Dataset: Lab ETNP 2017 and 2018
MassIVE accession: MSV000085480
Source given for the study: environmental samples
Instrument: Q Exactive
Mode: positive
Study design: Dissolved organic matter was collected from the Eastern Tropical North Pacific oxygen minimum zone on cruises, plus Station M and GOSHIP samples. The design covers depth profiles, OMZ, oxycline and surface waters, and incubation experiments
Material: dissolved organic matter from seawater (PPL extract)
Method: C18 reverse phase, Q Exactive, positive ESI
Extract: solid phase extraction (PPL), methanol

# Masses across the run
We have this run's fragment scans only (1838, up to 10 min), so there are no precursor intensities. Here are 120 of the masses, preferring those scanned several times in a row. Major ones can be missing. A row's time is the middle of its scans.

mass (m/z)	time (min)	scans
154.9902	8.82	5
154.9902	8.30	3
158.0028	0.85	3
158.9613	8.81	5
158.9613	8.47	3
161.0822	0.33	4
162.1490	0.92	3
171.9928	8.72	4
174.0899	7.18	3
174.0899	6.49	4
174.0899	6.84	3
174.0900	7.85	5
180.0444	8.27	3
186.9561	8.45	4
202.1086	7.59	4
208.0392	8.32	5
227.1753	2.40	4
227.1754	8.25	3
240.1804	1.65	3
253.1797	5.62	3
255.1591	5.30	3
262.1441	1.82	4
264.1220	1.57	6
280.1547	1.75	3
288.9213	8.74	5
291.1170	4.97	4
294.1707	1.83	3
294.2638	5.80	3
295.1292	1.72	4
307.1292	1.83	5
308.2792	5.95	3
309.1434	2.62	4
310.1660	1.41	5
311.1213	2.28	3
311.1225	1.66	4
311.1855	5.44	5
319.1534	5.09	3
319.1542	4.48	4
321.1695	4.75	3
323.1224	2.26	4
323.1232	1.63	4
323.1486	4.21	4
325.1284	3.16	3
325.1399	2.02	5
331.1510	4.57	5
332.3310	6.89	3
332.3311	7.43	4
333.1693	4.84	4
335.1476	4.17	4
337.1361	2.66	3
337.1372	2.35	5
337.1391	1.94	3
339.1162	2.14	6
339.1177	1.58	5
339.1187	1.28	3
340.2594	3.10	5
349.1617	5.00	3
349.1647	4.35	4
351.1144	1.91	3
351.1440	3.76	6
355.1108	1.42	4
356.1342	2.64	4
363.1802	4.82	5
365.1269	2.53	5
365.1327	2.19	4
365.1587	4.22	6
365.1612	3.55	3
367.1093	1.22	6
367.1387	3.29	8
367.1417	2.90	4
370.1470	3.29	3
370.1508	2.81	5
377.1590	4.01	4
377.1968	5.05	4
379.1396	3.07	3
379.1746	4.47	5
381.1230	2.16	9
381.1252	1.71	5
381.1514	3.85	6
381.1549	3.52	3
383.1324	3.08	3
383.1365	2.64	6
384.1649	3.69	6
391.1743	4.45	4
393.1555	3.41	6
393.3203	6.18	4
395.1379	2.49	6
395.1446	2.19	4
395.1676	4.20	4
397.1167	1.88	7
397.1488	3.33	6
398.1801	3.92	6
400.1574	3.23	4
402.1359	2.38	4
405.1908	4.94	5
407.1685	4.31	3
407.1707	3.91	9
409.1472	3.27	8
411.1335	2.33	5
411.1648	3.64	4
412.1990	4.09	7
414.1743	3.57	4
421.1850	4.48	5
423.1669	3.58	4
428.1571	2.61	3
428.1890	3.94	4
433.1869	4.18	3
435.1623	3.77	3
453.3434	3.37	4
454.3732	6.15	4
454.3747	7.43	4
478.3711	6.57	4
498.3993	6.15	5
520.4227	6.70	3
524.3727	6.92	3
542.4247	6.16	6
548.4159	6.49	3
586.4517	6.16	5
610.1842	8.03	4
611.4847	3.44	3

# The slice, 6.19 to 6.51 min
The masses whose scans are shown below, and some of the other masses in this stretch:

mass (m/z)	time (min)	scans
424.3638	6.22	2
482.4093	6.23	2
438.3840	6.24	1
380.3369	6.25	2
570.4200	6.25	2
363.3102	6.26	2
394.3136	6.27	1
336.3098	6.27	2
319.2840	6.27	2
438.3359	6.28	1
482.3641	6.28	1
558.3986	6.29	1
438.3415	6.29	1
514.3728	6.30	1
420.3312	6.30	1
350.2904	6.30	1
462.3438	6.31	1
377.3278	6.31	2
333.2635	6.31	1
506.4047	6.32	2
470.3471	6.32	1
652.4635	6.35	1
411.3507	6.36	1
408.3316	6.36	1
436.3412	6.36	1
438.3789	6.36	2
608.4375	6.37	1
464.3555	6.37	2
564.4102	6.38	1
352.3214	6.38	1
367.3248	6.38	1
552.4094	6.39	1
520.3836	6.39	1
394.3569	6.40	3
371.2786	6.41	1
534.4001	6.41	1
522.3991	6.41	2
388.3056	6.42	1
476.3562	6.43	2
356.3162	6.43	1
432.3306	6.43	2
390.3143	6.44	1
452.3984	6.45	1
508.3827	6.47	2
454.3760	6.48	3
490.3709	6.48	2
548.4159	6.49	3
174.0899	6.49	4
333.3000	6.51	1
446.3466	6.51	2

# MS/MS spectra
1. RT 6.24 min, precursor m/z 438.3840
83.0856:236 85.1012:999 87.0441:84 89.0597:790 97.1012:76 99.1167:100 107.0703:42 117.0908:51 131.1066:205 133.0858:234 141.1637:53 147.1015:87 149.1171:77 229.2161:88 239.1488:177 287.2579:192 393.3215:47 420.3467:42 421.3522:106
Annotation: By mass alone: 149.1171 C7H17O3+, 147.1015 C7H15O3+, 141.1637 C10H21+, 133.0858 C6H13O3+, 131.1066 C7H15O2+, 117.0908 C6H13O2+, 99.1167 C7H15+, 97.1012 C7H13+, 89.0597 C4H9O2+, 87.0441 C4H7O2+, 85.1012 C6H13+, 83.0856 C6H11+. No formula scored well. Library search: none.

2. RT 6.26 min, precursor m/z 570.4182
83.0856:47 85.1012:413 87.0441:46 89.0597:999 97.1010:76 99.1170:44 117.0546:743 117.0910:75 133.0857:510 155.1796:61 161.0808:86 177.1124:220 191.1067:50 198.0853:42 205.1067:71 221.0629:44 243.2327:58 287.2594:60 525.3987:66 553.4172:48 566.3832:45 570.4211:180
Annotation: Likely formula C28H56O10 ([M+NH4]+, ion C28H60NO10+).
Assigned peaks: 83.0856 C6H11+; 85.1012 C6H13+; 87.0441 C4H7O2+; 89.0597 C4H9O2+; 97.1010 C7H13+; 99.1170 C7H15+; 117.0546 C5H9O3+; 117.0910 C6H13O2+; 133.0857 C6H13O3+; 155.1796 C11H23+; 161.0808 C7H13O4+; 177.1124 C8H17O4+; 191.1067 C12H15O2+; 205.1067 C9H17O5+; 243.2327 C15H31O2+; 525.3987 C27H57O9+ loss of CH3NO; 570.4211 C28H60NO10+ precursor

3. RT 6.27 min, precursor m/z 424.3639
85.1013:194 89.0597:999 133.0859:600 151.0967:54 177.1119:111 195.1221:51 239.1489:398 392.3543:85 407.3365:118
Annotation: [M+NH4]+ of C22H46O6; probably Laureth-5, CCCCCCCCCCCCOCCOCCOCCOCCOCCO or a near isomer.
Assigned peaks: 85.1013 C6H13+; 151.0967 C6H15O4+; 195.1221 C8H19O5+; 239.1489 C10H23O6+ loss of C12H27N; 407.3365 C22H47O6+ loss of NH3

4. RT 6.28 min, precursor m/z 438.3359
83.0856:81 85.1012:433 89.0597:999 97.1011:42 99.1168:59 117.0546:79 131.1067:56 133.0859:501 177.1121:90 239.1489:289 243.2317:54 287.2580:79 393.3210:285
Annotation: By mass alone: 133.0859 C6H13O3+, 131.1067 C7H15O2+, 117.0546 C5H9O3+, 99.1168 C7H15+, 89.0597 C4H9O2+, 85.1012 C6H13+, 83.0856 C6H11+. No formula scored well. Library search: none.

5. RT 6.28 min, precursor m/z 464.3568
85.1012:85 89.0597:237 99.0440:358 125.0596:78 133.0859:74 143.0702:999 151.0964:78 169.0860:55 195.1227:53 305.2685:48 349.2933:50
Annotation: Candidate ion formulas, none certain: C24H50NO7+ 0.54. Top candidate: [M+NH4]+ of C24H46O7. If C24H50NO7+: assigned ions: 349.2933 C19H41O5+, 305.2685 C17H37O4+, 195.1227 C8H19O5+, 169.0860 C9H13O3+, 151.0964 C6H15O4+, 143.0702 C7H11O3+, 125.0596 C7H9O2+, 99.0440 C5H7O2+, 85.1012 C6H13+. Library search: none.

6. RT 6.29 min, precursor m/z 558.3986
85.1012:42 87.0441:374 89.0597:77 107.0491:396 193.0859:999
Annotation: By mass alone: 107.0491 C7H7O+, 89.0597 C4H9O2+, 87.0441 C4H7O2+. Candidate ion formulas, none certain: C30H56NO8+ 0.48. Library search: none.

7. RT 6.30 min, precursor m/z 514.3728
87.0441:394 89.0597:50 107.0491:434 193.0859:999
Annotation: Likely formula C28H48O7 ([M+NH4]+, ion C28H52NO7+).
Assigned peaks: 87.0441 C4H7O2+; 107.0491 C7H7O+; 193.0859 C11H13O3+
Candidates for C28H48O7 [M+NH4]+, with the chance of each: CCCCCCCCCCCOCCOCCOCCOCCOC(=O)CCc1ccc(O)cc1 (in silico) (0.19); none of these (0.81)

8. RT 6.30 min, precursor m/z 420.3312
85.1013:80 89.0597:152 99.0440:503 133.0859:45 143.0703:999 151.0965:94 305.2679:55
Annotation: Likely formula C22H42O6 ([M+NH4]+, ion C22H46NO6+).
Assigned peaks: 85.1013 C6H13+; 99.0440 C5H7O2+; 143.0703 C7H11O3+; 151.0965 C6H15O4+; 305.2679 C17H37O4+ loss of C5H9NO2

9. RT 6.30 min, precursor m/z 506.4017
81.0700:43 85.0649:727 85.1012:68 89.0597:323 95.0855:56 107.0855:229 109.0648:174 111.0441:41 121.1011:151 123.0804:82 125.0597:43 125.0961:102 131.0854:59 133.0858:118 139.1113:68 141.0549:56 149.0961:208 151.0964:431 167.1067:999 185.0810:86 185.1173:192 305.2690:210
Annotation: By mass alone: 149.0961 C10H13O+, 141.0549 C7H9O3+, 133.0858 C6H13O3+, 131.0854 C10H11+, 125.0961 C8H13O+, 123.0804 C8H11O+, 121.1011 C9H13+, 109.0648 C7H9O+, 107.0855 C8H11+, 95.0855 C7H11+, 89.0597 C4H9O2+, 85.1012 C6H13+, 85.0649 C5H9O+. No formula scored well. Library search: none.

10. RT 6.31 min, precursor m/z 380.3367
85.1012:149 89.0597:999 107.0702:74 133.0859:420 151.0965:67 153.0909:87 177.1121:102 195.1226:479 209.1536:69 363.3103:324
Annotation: [M+NH4]+ of C20H42O5; probably 3,6,9,12-Tetraoxatetracosan-1-ol, CCCCCCCCCCCCOCCOCCOCCOCCO or a near isomer. Class: Organooxygen compounds.
Assigned peaks: 85.1012 C6H13+; 107.0702 C4H11O3+; 151.0965 C6H15O4+; 153.0909 C9H13O2+; 195.1226 C8H19O5+ loss of C12H27N; 209.1536 C13H21O2+; 363.3103 C20H43O5+ loss of NH3

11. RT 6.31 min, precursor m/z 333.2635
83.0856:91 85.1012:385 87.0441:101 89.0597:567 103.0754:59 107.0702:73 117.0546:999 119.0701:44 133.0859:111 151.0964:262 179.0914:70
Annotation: Likely formula C18H36O5 ([M+H]+, ion C18H37O5+).
Assigned peaks: 83.0856 C6H11+; 85.1012 C6H13+; 87.0441 C4H7O2+; 103.0754 C5H11O2+; 107.0702 C4H11O3+; 117.0546 C5H9O3+; 119.0701 C5H11O3+; 151.0964 C6H15O4+ loss of C12H22O; 179.0914 C7H15O5+ loss of C11H22

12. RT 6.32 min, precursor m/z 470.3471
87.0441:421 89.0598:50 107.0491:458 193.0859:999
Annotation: Ion formula probably C26H48NO6+.
Assigned peaks: 87.0441 C4H7O2+; 107.0491 C7H7O+; 193.0859 C11H13O3+

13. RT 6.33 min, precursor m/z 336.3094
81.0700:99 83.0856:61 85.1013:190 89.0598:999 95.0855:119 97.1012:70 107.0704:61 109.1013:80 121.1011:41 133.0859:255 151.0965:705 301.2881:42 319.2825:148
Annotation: [M+NH4]+ of C18H38O4; probably Triethylene Glycol Monododecyl Ether, CCCCCCCCCCCCOCCOCCOCCO or a near isomer. Class: Organooxygen compounds.
Assigned peaks: 81.0700 C6H9+; 83.0856 C6H11+; 85.1013 C6H13+; 95.0855 C7H11+; 97.1012 C7H13+; 107.0704 C4H11O3+; 109.1013 C8H13+; 121.1011 C9H13+; 151.0965 C6H15O4+ loss of C12H27N

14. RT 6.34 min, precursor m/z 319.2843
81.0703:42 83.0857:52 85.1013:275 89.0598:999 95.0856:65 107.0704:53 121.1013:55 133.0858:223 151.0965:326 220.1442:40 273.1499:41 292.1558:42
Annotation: Appears at about the same time as scan 13, and the two masses fit one molecule, C18H38O4, as [M+NH4]+ there and [M+H]+ here. C18H38O4, [M+H]+: Triethylene Glycol Monododecyl Ether or an isomer (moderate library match). C(COCCOCCO)OCCCCCCCCCCCC Branching and double-bond position are not determined by this spectrum.
Assigned peaks: 85.1013 C6H13+; 107.0704 C4H11O3+; 151.0965 C6H15O4+ loss of C12H24

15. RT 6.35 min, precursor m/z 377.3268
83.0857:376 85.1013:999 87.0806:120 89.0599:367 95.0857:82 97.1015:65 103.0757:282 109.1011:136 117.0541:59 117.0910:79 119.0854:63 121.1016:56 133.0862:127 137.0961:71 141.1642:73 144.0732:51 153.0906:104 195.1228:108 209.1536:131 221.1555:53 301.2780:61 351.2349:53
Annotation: Likely formula C21H44O5 ([M+H]+, ion C21H45O5+).
Assigned peaks: 83.0857 C6H11+; 85.1013 C6H13+; 87.0806 C5H11O+; 95.0857 C7H11+; 97.1015 C7H13+; 103.0757 C5H11O2+; 109.1011 C8H13+; 117.0541 C5H9O3+; 117.0910 C6H13O2+; 119.0854 C9H11+; 121.1016 C9H13+; 137.0961 C9H13O+; 141.1642 C10H21+; 153.0906 C9H13O2+; 195.1228 C8H19O5+ loss of C13H26

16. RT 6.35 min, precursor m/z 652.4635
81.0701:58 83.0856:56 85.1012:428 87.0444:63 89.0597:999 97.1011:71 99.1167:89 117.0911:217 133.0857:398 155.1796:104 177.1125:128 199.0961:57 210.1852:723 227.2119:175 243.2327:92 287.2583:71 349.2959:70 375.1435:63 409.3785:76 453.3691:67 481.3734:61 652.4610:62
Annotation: By mass alone: 155.1796 C11H23+, 133.0857 C6H13O3+, 117.0911 C6H13O2+, 99.1167 C7H15+, 97.1011 C7H13+, 89.0597 C4H9O2+, 87.0444 C4H7O2+, 85.1012 C6H13+, 83.0856 C6H11+, 81.0701 C6H9+. No formula scored well. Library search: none.

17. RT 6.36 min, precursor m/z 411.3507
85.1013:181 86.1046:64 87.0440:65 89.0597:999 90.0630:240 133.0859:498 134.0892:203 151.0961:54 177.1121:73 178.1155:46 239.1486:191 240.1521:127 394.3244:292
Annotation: [M+NH4]+ of C21H44O6; a weak lead is 2-[2-[2-[2-(2-undecoxyethoxy)ethoxy]ethoxy]ethoxy]ethanol, CCCCCCCCCCCOCCOCCOCCOCCOCCO or something close to it. What was isolated is the M+1 isotope of that ion.

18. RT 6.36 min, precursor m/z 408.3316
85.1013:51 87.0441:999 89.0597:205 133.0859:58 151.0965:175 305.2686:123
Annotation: Likely formula C21H42O6 ([M+NH4]+, ion C21H46NO6+).
Assigned peaks: 85.1013 C6H13+; 87.0441 C4H7O2+; 151.0965 C6H15O4+; 305.2686 C17H37O4+ loss of C4H9NO2
Candidates for C21H42O6 [M+NH4]+, with the chance of each: 4-[2-[2-(2-undecoxyethoxy)ethoxy]ethoxy]butanoic acid, CCCCCCCCCCCOCCOCCOCCOCCCC(=O)O (0.41); none of these (0.59)

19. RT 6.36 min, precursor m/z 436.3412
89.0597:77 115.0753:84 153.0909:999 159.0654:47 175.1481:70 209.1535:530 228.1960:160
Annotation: Ion formula probably C26H46NO4+.
Assigned peaks: 115.0753 C6H11O2+; 153.0909 C9H13O2+; 159.0654 C7H11O4+; 175.1481 C13H19+; 209.1535 C13H21O2+; 228.1960 C13H26NO2+

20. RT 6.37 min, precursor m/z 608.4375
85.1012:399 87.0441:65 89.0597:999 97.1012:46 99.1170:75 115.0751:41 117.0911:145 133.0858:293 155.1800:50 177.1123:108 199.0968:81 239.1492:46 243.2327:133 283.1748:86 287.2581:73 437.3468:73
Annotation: Candidate ion formulas, none certain: C31H62NO10+ 0.53. Top candidate: [M+NH4]+ of C31H58O10. If C31H62NO10+: fragments: 437.3468 C23H49O7+, 287.2581 C17H35O3+, 283.1748 C12H27O7+, 243.2327 C15H31O2+, 239.1492 C10H23O6+, 199.0968 C10H15O4+, 177.1123 C8H17O4+, 155.1800 C11H23+, 133.0858 C6H13O3+, 117.0911 C6H13O2+, 115.0751 C6H11O2+, 99.1170 C7H15+, 97.1012 C7H13+, 89.0597 C4H9O2+, 87.0441 C4H7O2+, 85.1012 C6H13+. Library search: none.

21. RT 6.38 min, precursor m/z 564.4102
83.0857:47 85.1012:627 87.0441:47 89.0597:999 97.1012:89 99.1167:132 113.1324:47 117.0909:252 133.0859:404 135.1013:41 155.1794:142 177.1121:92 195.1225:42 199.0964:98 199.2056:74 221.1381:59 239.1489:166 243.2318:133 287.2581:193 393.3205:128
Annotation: Candidate ion formulas, none certain: C29H58NO9+ 0.80. If C29H58NO9+: fragment formulas: 393.3205 C21H45O6+, 287.2581 C17H35O3+, 243.2318 C15H31O2+, 239.1489 C10H23O6+, 221.1381 C10H21O5+, 199.2056 C13H27O+, 199.0964 C10H15O4+, 195.1225 C8H19O5+, 177.1121 C8H17O4+, 155.1794 C11H23+, 135.1013 C6H15O3+, 133.0859 C6H13O3+, 117.0909 C6H13O2+, 113.1324 C8H17+, 99.1167 C7H15+, 97.1012 C7H13+, 89.0597 C4H9O2+, 87.0441 C4H7O2+, 85.1012 C6H13+, 83.0857 C6H11+. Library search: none.

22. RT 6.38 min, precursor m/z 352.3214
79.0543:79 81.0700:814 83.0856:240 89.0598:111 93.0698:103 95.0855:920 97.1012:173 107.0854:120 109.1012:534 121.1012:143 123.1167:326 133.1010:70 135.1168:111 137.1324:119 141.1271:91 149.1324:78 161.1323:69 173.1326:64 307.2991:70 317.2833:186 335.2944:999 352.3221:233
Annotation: Tentatively the lipid FA 22:3 (C22H38O2, [M+NH4]+).
Assigned peaks: 79.0543 C6H7+; 81.0700 C6H9+; 83.0856 C6H11+; 93.0698 C7H9+; 95.0855 C7H11+; 97.1012 C7H13+; 107.0854 C8H11+; 109.1012 C8H13+; 121.1012 C9H13+; 123.1167 C9H15+; 133.1010 C10H13+; 135.1168 C10H15+; 137.1324 C10H17+; 141.1271 C9H17O+; 149.1324 C11H17+; 161.1323 C12H17+; 173.1326 C13H17+; 307.2991 C21H39O+ loss of CH3NO; 317.2833 C22H37O+ loss of H2O + NH3; 335.2944 C22H39O2+ loss of NH3; 352.3221 C22H42NO2+ precursor

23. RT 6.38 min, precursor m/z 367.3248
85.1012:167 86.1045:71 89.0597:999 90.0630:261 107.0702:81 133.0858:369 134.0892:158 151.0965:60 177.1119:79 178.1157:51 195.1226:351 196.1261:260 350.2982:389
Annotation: Ion formula probably C19H44NO5+. What was isolated is the M+1 isotope of that ion.

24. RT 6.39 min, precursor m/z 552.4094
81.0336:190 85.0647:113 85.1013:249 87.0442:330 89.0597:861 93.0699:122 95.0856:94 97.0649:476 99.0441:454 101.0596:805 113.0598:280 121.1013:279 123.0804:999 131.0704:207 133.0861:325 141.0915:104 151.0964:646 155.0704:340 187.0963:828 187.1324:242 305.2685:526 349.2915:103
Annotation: Candidate ion formulas, none certain: C28H58NO9+ 0.52. Top candidate: [M+NH4]+ of C28H54O9. If C28H58NO9+: assigned ions: 305.2685 C17H37O4+, 187.1324 C10H19O3+, 187.0963 C9H15O4+, 155.0704 C8H11O3+, 151.0964 C6H15O4+, 141.0915 C8H13O2+, 133.0861 C6H13O3+, 131.0704 C6H11O3+, 123.0804 C8H11O+, 121.1013 C9H13+, 113.0598 C6H9O2+, 101.0596 C5H9O2+, 99.0441 C5H7O2+, 97.0649 C6H9O+, 95.0856 C7H11+, 93.0699 C7H9+, 89.0597 C4H9O2+, 87.0442 C4H7O2+, 85.1013 C6H13+, 85.0647 C5H9O+, 81.0336 C5H5O+. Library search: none.

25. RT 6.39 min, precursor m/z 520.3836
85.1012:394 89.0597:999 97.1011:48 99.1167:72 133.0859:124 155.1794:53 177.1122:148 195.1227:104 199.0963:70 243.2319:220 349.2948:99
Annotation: Likely formula C27H50O8 ([M+NH4]+, ion C27H54NO8+). Class: Carboxylic acids and derivatives.
Assigned peaks: 85.1012 C6H13+; 97.1011 C7H13+; 99.1167 C7H15+; 155.1794 C11H23+; 195.1227 C8H19O5+; 199.0963 C10H15O4+; 243.2319 C15H31O2+; 349.2948 C19H41O5+ loss of C8H13NO3

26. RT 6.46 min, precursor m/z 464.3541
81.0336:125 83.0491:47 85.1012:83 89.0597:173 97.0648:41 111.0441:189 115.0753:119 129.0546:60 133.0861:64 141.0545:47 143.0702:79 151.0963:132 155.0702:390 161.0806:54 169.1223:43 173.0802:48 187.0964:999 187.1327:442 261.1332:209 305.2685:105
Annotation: By mass alone: 155.0702 C8H11O3+, 143.0702 C7H11O3+, 133.0861 C6H13O3+, 129.0546 C6H9O3+, 115.0753 C6H11O2+, 111.0441 C6H7O2+, 89.0597 C4H9O2+, 85.1012 C6H13+, 81.0336 C5H5O+. No formula scored well. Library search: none.

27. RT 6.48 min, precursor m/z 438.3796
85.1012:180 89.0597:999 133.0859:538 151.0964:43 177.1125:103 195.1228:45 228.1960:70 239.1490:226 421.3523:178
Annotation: Likely formula C23H48O6 ([M+NH4]+, ion C23H52NO6+). Class: Organooxygen compounds.
Assigned peaks: 85.1012 C6H13+; 151.0964 C6H15O4+; 195.1228 C8H19O5+; 228.1960 C13H26NO2+; 239.1490 C10H23O6+ loss of C13H29N; 421.3523 C23H49O6+ loss of NH3

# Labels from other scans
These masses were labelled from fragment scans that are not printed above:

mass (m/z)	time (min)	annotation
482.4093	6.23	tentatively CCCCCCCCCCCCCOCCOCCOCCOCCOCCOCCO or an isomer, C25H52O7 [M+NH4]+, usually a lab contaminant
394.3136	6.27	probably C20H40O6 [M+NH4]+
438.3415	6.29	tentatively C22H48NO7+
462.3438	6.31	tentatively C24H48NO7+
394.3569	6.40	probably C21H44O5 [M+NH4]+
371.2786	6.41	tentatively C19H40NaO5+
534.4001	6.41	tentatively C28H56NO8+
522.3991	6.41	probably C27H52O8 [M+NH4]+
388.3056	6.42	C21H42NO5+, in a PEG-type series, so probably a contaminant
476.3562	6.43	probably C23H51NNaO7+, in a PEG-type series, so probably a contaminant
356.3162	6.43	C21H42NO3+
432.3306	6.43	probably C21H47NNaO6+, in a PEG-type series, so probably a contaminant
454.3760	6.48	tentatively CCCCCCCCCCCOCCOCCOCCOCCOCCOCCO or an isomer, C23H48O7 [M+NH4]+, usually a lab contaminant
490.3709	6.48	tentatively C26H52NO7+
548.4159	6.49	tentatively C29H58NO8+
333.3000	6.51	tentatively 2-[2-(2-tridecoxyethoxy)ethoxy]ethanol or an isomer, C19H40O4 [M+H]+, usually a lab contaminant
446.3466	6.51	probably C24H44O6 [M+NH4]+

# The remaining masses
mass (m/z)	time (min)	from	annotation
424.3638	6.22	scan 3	likely Laureth-5 or an isomer, C22H46O6 [M+NH4]+, usually a lab contaminant
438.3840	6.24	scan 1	unassigned
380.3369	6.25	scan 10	likely 3,6,9,12-Tetraoxatetracosan-1-ol or an isomer, C20H42O5 [M+NH4]+, usually a lab contaminant
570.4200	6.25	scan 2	probably C28H56O10 [M+NH4]+
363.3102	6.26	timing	probably [M+H]+ of the molecule that gives 380.3369 (likely 3,6,9,12-Tetraoxatetracosan-1-ol or an isomer), usually a lab contaminant
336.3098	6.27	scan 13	likely Triethylene Glycol Monododecyl Ether or an isomer, C18H38O4 [M+NH4]+, usually a lab contaminant
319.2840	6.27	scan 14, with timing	probably [M+H]+ of the molecule that gives 336.3098 (likely Triethylene Glycol Monododecyl Ether or an isomer), usually a lab contaminant
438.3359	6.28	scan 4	unassigned
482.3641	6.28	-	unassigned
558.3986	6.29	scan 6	unassigned
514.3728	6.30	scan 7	probably C28H48O7 [M+NH4]+
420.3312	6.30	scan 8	probably C22H42O6 [M+NH4]+
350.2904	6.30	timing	probably [M+NH4]+ of the molecule that gives 333.2635 (C18H36O5)
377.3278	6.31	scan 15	probably C21H44O5 [M+H]+
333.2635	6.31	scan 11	probably C18H36O5 [M+H]+
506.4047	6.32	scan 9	unassigned
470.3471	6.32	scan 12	tentatively C26H48NO6+
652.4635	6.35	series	likely a PEG-type polymer or detergent, in a series with steps of C2H4O
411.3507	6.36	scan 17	perhaps an isotope peak of C21H48NO6+
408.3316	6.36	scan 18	probably C21H42O6 [M+NH4]+
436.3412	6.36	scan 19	tentatively C26H46NO4+
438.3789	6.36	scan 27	probably C23H48O6 [M+NH4]+
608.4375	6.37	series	likely a PEG-type polymer or detergent, in a series with steps of C2H4O
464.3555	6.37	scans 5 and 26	unassigned
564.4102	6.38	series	likely a PEG-type polymer or detergent, in a series with steps of C2H4O
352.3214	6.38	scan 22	tentatively FA 22:3, C22H38O2 [M+NH4]+
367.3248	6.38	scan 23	perhaps an isotope peak of C19H44NO5+
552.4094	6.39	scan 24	unassigned
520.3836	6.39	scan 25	probably C27H50O8 [M+NH4]+, in a PEG-type series, so probably a contaminant
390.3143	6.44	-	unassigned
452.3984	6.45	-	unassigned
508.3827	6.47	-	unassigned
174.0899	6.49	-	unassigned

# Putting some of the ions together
- At 6.25 min, 2 masses probably come from one molecule, likely 3,6,9,12-Tetraoxatetracosan-1-ol or an isomer (C20H42O5), usually a lab contaminant: 380.3369 [M+NH4]+ and 363.3102 [M+H]+.
- At 6.27 min, 2 masses probably come from one molecule, likely Triethylene Glycol Monododecyl Ether or an isomer (C18H38O4), usually a lab contaminant: 336.3098 [M+NH4]+ and 319.2840 [M+H]+.
- At 6.31 min, 2 masses probably come from one molecule, C18H36O5: 333.2635 [M+H]+ and 350.2904 [M+NH4]+.